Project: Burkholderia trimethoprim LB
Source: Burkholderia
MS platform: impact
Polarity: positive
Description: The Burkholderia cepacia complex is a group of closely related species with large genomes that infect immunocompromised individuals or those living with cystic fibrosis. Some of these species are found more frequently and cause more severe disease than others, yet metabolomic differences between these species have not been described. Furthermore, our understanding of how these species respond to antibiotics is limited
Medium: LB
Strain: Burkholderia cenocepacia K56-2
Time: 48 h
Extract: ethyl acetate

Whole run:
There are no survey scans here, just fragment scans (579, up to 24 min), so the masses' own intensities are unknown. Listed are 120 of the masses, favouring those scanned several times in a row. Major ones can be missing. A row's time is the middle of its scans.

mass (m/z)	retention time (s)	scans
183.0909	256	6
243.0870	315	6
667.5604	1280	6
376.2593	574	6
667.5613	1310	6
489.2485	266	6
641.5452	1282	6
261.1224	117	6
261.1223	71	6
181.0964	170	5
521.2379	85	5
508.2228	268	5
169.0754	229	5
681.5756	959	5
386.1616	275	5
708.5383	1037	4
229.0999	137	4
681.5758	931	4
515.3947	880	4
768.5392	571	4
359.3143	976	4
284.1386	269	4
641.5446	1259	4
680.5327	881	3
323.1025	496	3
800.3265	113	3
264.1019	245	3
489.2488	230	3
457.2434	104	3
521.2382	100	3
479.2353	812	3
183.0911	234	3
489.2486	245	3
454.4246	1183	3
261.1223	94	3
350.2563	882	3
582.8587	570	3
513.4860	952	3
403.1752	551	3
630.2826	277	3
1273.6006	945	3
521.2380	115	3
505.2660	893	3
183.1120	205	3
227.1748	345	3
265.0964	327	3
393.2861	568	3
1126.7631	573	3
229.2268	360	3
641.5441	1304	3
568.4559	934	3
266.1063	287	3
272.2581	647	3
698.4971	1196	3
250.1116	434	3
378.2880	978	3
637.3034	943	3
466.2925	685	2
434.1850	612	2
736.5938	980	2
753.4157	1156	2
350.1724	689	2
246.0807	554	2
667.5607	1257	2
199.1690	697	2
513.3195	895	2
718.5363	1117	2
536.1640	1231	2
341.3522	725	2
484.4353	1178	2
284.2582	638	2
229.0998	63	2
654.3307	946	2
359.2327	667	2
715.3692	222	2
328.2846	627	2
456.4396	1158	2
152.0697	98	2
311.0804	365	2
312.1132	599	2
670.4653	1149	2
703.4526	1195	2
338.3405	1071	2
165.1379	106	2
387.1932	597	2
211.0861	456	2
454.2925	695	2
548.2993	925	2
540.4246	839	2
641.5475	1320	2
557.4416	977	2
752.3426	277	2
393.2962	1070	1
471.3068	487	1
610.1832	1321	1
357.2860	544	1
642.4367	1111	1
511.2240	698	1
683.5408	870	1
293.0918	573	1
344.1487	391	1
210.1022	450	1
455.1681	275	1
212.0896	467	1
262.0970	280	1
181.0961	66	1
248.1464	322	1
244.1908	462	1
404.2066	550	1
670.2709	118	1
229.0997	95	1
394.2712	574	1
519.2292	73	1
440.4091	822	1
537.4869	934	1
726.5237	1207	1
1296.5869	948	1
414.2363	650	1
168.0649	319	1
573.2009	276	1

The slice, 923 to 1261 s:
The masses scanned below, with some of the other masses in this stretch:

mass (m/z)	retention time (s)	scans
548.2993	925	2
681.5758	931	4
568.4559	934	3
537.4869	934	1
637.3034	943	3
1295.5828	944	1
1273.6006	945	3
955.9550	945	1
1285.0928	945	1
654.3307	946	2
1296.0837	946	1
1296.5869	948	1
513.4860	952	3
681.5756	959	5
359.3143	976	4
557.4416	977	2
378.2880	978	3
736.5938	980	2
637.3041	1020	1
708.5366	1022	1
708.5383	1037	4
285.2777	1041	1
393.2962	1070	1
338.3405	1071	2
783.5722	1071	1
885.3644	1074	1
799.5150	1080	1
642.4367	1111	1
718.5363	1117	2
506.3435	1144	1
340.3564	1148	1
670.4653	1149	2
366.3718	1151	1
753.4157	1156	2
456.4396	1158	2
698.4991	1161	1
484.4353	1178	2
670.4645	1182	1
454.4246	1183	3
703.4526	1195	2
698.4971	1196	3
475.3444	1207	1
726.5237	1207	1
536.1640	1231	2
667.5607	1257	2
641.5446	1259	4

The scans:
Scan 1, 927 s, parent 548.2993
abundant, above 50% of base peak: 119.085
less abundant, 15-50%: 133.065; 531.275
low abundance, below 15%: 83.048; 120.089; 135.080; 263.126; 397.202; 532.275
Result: Neutral losses: NH3 to 531.275. Small ions: 135.080 C9H11O+, 119.085 C9H11+.

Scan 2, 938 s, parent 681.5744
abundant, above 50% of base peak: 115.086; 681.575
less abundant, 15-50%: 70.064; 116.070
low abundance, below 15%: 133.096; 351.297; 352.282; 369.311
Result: Peaks explained: 352.282 C21H38NO3+, 116.070 C5H10NO2+, 115.086 C5H11N2O+, 70.064 C4H8N+. Tentatively CCCCCCCCCCCCCC(CC(=O)NC(CCCN)C(=O)O)OC(=O)CC(O)CCCCCCCC1CC1CCCCCC or a related isomer (C40H76N2O6, [M+H]+). Confidence 0.53.

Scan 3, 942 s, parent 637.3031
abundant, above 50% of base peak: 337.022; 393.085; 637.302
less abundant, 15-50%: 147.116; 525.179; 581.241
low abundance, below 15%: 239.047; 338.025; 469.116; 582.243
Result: Fragment formulas: 581.241 C29H43O8P2+, 393.085 C15H23O8P2+, 337.022 C11H15O8P2+, 147.116 C11H15+. Ion formula probably C33H51O8P2+. Confidence 0.58.

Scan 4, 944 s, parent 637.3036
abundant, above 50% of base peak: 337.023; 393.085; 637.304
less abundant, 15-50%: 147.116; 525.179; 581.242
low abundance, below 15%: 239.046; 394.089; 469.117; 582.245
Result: Assigned ions: 581.242 C29H43O8P2+, 525.179 C25H35O8P2+, 393.085 C15H23O8P2+, 147.116 C11H15+. Ion formula probably C33H51O8P2+. Confidence 0.58.
Candidates for C33H50O8P2 [M+H]+, with the chance of each: CC(C)(C)c1ccc(OP2(=O)OCC3(CO2)COP(=O)(Oc2ccc(C(C)(C)C)cc2C(C)(C)C)OC3)c(C(C)(C)C)c1, p=47% | something else, p=53%

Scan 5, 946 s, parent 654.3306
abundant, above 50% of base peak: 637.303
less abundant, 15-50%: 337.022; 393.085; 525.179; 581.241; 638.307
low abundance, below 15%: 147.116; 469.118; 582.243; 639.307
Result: Tentatively CC(C)(C)c1ccc(OP2(=O)OCC3(CO2)COP(=O)(Oc2ccc(C(C)(C)C)cc2C(C)(C)C)OC3)c(C(C)(C)C)c1 (C33H50O8P2, [M+NH4]+). This scan alone may not settle the call. Confidence 0.55.
Candidates for C33H50O8P2 [M+NH4]+, with the chance of each: CC(C)(C)c1ccc(OP2(=O)OCC3(CO2)COP(=O)(Oc2ccc(C(C)(C)C)cc2C(C)(C)C)OC3)c(C(C)(C)C)c1, p=55% | something else, p=45%

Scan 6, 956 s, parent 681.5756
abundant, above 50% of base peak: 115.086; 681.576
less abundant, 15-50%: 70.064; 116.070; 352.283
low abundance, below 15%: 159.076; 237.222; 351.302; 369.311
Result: Assigned ions: 369.311 C21H41N2O3+, 352.283 C21H38NO3+, 159.076 C6H11N2O3+, 116.070 C5H10NO2+, 115.086 C5H11N2O+, 70.064 C4H8N+. Tentatively CCCCCCCCCCCCCC(CC(=O)NC(CCCN)C(=O)O)OC(=O)CC(O)CCCCCCCC1CC1CCCCCC or a related isomer (C40H76N2O6, [M+H]+). Confidence 0.53.

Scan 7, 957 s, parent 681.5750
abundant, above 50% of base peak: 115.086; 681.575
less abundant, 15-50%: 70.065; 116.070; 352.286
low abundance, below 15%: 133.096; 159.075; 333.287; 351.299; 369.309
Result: Fragments: 369.309 C21H41N2O3+, 351.299 C21H39N2O2+, 133.096 C5H13N2O2+, 116.070 C5H10NO2+, 115.086 C5H11N2O+, 70.065 C4H8N+. Tentatively CCCCCCCCCCCCCC(CC(=O)NC(CCCN)C(=O)O)OC(=O)CC(O)CCCCCCCC1CC1CCCCCC or a related isomer (C40H76N2O6, [M+H]+). Confidence 0.53.

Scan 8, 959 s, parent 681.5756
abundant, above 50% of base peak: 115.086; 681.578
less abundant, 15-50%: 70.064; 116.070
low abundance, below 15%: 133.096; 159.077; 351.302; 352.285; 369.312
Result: Assigned ions: 116.070 C5H10NO2+, 115.086 C5H11N2O+. Tentatively CCCCCCCCCCCCCC(CC(=O)NC(CCCN)C(=O)O)OC(=O)CC(O)CCCCCCCC1CC1CCCCCC or a related isomer (C40H76N2O6, [M+H]+). Confidence 0.53.

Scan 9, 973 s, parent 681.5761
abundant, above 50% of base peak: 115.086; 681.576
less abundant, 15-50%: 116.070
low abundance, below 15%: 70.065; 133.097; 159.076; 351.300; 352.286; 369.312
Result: Fragment formulas: 351.300 C21H39N2O2+, 116.070 C5H10NO2+, 115.086 C5H11N2O+, 70.065 C4H8N+. Tentatively CCCCCCCCCCCCCC(CC(=O)NC(CCCN)C(=O)O)OC(=O)CC(O)CCCCCCCC1CC1CCCCCC or a related isomer (C40H76N2O6, [M+H]+). Confidence 0.53.

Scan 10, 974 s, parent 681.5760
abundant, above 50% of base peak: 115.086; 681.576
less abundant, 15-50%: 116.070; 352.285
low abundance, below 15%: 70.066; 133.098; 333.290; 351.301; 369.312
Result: Peaks explained: 116.070 C5H10NO2+, 115.086 C5H11N2O+. Tentatively CCCCCCCCCCCCCC(CC(=O)NC(CCCN)C(=O)O)OC(=O)CC(O)CCCCCCCC1CC1CCCCCC or a related isomer (C40H76N2O6, [M+H]+). Confidence 0.53. Likely class: Carboxylic acids and derivatives.

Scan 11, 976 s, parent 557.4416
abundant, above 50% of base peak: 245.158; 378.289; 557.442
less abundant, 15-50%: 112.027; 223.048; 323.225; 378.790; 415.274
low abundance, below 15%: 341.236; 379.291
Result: Not annotated.

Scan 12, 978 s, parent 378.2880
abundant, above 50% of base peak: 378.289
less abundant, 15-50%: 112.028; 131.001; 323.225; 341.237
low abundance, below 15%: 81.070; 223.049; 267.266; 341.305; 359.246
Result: Small ions: 81.070 C6H9+.

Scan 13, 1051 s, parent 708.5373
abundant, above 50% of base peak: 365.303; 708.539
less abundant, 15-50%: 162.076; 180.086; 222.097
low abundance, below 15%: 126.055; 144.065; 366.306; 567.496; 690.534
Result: Tentatively Bacteriohopanetetrol carbapseudopentose ether, CC(CCC(O)C(O)C(O)COC1C(N)C(O)C(O)C1(O)CO)C1CCC2(C)C1CCC1(C)C2CCC2C3(C)CCCC(C)(C)C3CCC21C or a related isomer (C41H73NO8, [M+H]+). This scan alone may not settle the call. Confidence 0.66.
Candidates for C41H73NO8 [M+H]+, with the chance of each: Bacteriohopanetetrol carbapseudopentose ether, CC(CCC(O)C(O)C(O)COC1C(N)C(O)C(O)C1(O)CO)C1CCC2(C)C1CCC1(C)C2CCC2C3(C)CCCC(C)(C)C3CCC21C, p=35% | something else, p=65%

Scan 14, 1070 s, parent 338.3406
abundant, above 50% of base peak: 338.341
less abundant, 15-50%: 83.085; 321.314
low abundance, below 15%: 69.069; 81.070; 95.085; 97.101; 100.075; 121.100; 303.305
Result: Assigned product ions: 321.314 C22H41O+, 303.305 C22H39+, 97.101 C7H13+, 95.085 C7H11+, 83.085 C6H11+, 69.069 C5H9+. C22H44NO+; most likely C22H43NO as [M+H]+. No structure assigned. Confidence 0.97.

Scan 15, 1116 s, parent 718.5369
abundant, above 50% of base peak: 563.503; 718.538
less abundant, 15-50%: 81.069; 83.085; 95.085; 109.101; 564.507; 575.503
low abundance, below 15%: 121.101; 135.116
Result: Assigned ions: 563.503 C36H67O4+, 109.101 C8H13+, 95.085 C7H11+, 81.069 C6H9+. Likely the lipid PE 34:1 (C39H76NO8P, [M+H]+). Confidence 0.81.

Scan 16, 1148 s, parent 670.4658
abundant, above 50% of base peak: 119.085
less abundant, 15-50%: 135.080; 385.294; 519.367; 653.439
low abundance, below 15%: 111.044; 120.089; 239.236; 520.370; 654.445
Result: Assigned product ions: 519.367 C31H51O6+, 385.294 C22H41O5+, 119.085 C9H11+. Ion formula probably C40H64NO7+. Confidence 0.70.
Candidates for C40H60O7 [M+NH4]+, with the chance of each: CCCCCCCCCCCCCCCC(=O)OCC(O)C1OC(c2ccc(C)c(C)c2)OC2COC(c3ccc(C)c(C)c3)OC21 (in silico), p=11% | CCCCCCCCCCCCCCCC(=O)OC(CO)C1OC(c2ccc(C)c(C)c2)OC2COC(c3ccc(C)c(C)c3)OC21 (in silico), p=3% | something else, p=86%

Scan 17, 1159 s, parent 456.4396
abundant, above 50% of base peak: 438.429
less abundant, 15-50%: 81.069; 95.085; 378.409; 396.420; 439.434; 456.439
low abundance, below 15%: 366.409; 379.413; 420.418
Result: Peaks explained: 438.429 C28H56NO2+, 378.409 C26H52N+, 95.085 C7H11+. Likely the lipid Cer 28:0;O2 (C28H57NO3, [M+H]+). Confidence 0.85.

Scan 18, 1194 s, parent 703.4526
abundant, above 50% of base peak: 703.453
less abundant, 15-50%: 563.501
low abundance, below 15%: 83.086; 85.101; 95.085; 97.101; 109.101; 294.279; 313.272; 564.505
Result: Ion formula probably C42H64NaO7+. This ion alone may not settle the call.

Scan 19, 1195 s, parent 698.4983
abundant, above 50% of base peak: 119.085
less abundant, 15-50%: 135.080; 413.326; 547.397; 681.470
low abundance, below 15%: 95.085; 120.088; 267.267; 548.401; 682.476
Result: Ion formula probably C42H68NO7+. Confidence 0.64.
Candidates for C42H64O7 [M+NH4]+, with the chance of each: CCCCCCCCCCCCCCCCCC(=O)OCC(O)C1OC(c2ccc(C)c(C)c2)OC2COC(c3ccc(C)c(C)c3)OC21, p=33% | something else, p=67%

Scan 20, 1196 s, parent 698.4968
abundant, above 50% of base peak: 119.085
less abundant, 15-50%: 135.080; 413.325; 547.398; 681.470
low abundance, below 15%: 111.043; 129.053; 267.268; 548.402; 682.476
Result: Assigned product ions: 547.398 C33H55O6+, 413.325 C24H45O5+, 119.085 C9H11+. Ion formula probably C42H68NO7+. Confidence 0.64.
Candidates for C42H64O7 [M+NH4]+, with the chance of each: CCCCCCCCCCCCCCCCCC(=O)OCC(O)C1OC(c2ccc(C)c(C)c2)OC2COC(c3ccc(C)c(C)c3)OC21, p=33% | something else, p=67%

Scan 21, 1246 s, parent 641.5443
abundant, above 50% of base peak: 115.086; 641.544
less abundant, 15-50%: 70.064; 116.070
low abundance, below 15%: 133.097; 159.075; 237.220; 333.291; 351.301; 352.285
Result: Assigned product ions: 352.285 C21H38NO3+, 333.291 C21H37N2O+, 133.097 C5H13N2O2+, 116.070 C5H10NO2+, 115.086 C5H11N2O+, 70.064 C4H8N+. C37H73N2O6+; most likely C37H72N2O6 as [M+H]+. No structure assigned. Confidence 0.84. Likely class: Carboxylic acids and derivatives.

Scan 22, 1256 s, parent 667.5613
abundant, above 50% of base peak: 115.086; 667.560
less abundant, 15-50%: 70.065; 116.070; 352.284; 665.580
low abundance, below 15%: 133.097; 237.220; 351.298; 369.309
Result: Assigned ions: 116.070 C5H10NO2+, 115.086 C5H11N2O+. C39H75N2O6+; most likely C39H74N2O6 as [M+H]+. No structure assigned. Confidence 0.87.
Candidates for C39H74N2O6 [M+H]+, with the chance of each: CCCCCCC=CCCCCCCCC(O)CC(=O)OC(CCCCCCCCCCCCC)CC(=O)NC(CCCN)C(=O)O (in silico), p=11% | something else, p=89%

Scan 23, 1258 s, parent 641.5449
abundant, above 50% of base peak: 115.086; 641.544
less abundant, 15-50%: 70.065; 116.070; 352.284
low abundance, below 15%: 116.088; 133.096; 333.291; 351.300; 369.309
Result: C37H73N2O6+; most likely C37H72N2O6 as [M+H]+. No structure assigned. Confidence 0.84.

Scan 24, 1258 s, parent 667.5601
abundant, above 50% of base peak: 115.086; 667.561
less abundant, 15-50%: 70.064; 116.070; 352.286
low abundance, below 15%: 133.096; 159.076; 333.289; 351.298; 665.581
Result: Assigned ions: 116.070 C5H10NO2+, 115.086 C5H11N2O+, 70.064 C4H8N+. C39H75N2O6+; most likely C39H74N2O6 as [M+H]+. No structure assigned. Confidence 0.87.
Candidates for C39H74N2O6 [M+H]+, with the chance of each: CCCCCCC=CCCCCCCCC(O)CC(=O)OC(CCCCCCCCCCCCC)CC(=O)NC(CCCN)C(=O)O (in silico), p=11% | something else, p=89%

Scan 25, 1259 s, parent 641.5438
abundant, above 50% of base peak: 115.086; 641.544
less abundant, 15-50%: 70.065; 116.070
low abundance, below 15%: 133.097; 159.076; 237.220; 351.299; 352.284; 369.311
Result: Assigned product ions: 352.284 C21H38NO3+, 116.070 C5H10NO2+, 115.086 C5H11N2O+, 70.065 C4H8N+. C37H73N2O6+; most likely C37H72N2O6 as [M+H]+. No structure assigned. Confidence 0.84.

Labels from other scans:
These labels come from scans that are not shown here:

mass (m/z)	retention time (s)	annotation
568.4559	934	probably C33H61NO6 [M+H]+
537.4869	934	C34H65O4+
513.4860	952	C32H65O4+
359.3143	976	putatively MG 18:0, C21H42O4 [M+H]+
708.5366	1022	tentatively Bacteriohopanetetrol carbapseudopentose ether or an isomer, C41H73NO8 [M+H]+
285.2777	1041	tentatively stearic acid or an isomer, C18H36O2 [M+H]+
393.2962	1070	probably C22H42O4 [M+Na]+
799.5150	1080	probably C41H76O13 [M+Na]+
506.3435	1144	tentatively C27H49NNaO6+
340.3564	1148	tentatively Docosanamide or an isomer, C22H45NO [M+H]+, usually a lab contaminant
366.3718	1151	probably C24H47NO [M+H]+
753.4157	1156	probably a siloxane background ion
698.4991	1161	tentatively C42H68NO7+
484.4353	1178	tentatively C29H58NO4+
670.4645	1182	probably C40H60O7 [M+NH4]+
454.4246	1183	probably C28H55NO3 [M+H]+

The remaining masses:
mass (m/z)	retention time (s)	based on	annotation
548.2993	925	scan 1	unknown
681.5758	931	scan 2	tentatively CCCCCCCCCCCCCC(CC(=O)NC(CCCN)C(=O)O)OC(=O)CC(O)CCCCCCCC1CC1CCCCCC or an isomer, C40H76N2O6 [M+H]+
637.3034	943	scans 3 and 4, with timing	probably [M+H]+ of the molecule that gives 654.3307 (C33H50O8P2), usually a lab contaminant
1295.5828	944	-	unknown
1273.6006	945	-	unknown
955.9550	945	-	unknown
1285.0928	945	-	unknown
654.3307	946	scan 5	tentatively CC(C)(C)c1ccc(OP2(=O)OCC3(CO2)COP(=O)(Oc2ccc(C(C)(C)C)cc2C(C)(C)C)OC3)c(C(C)(C)C)c1, C33H50O8P2 [M+NH4]+, usually a lab contaminant
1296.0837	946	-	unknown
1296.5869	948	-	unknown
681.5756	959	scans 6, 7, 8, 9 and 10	tentatively CCCCCCCCCCCCCC(CC(=O)NC(CCCN)C(=O)O)OC(=O)CC(O)CCCCCCCC1CC1CCCCCC or an isomer, C40H76N2O6 [M+H]+
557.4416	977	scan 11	unknown
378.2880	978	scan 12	unknown
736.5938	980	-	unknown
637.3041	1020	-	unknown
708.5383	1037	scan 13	tentatively Bacteriohopanetetrol carbapseudopentose ether or an isomer, C41H73NO8 [M+H]+
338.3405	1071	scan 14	probably C22H43NO [M+H]+
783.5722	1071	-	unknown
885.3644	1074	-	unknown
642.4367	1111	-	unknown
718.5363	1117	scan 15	likely PE 34:1, C39H76NO8P [M+H]+
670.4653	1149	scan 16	tentatively C40H64NO7+
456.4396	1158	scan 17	likely Cer 28:0;O2, C28H57NO3 [M+H]+
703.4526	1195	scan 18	tentatively C42H64NaO7+
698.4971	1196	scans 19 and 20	tentatively C42H68NO7+
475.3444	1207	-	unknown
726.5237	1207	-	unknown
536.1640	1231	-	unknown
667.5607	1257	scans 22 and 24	probably C39H74N2O6 [M+H]+
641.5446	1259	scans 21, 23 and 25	probably C37H72N2O6 [M+H]+

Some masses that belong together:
- At 946 s, 2 masses probably come from one molecule, tentatively CC(C)(C)c1ccc(OP2(=O)OCC3(CO2)COP(=O)(Oc2ccc(C(C)(C)C)cc2C(C)(C)C)OC3)c(C(C)(C)C)c1 (C33H50O8P2), usually a lab contaminant: 654.3307 [M+NH4]+ and 637.3034 [M+H]+.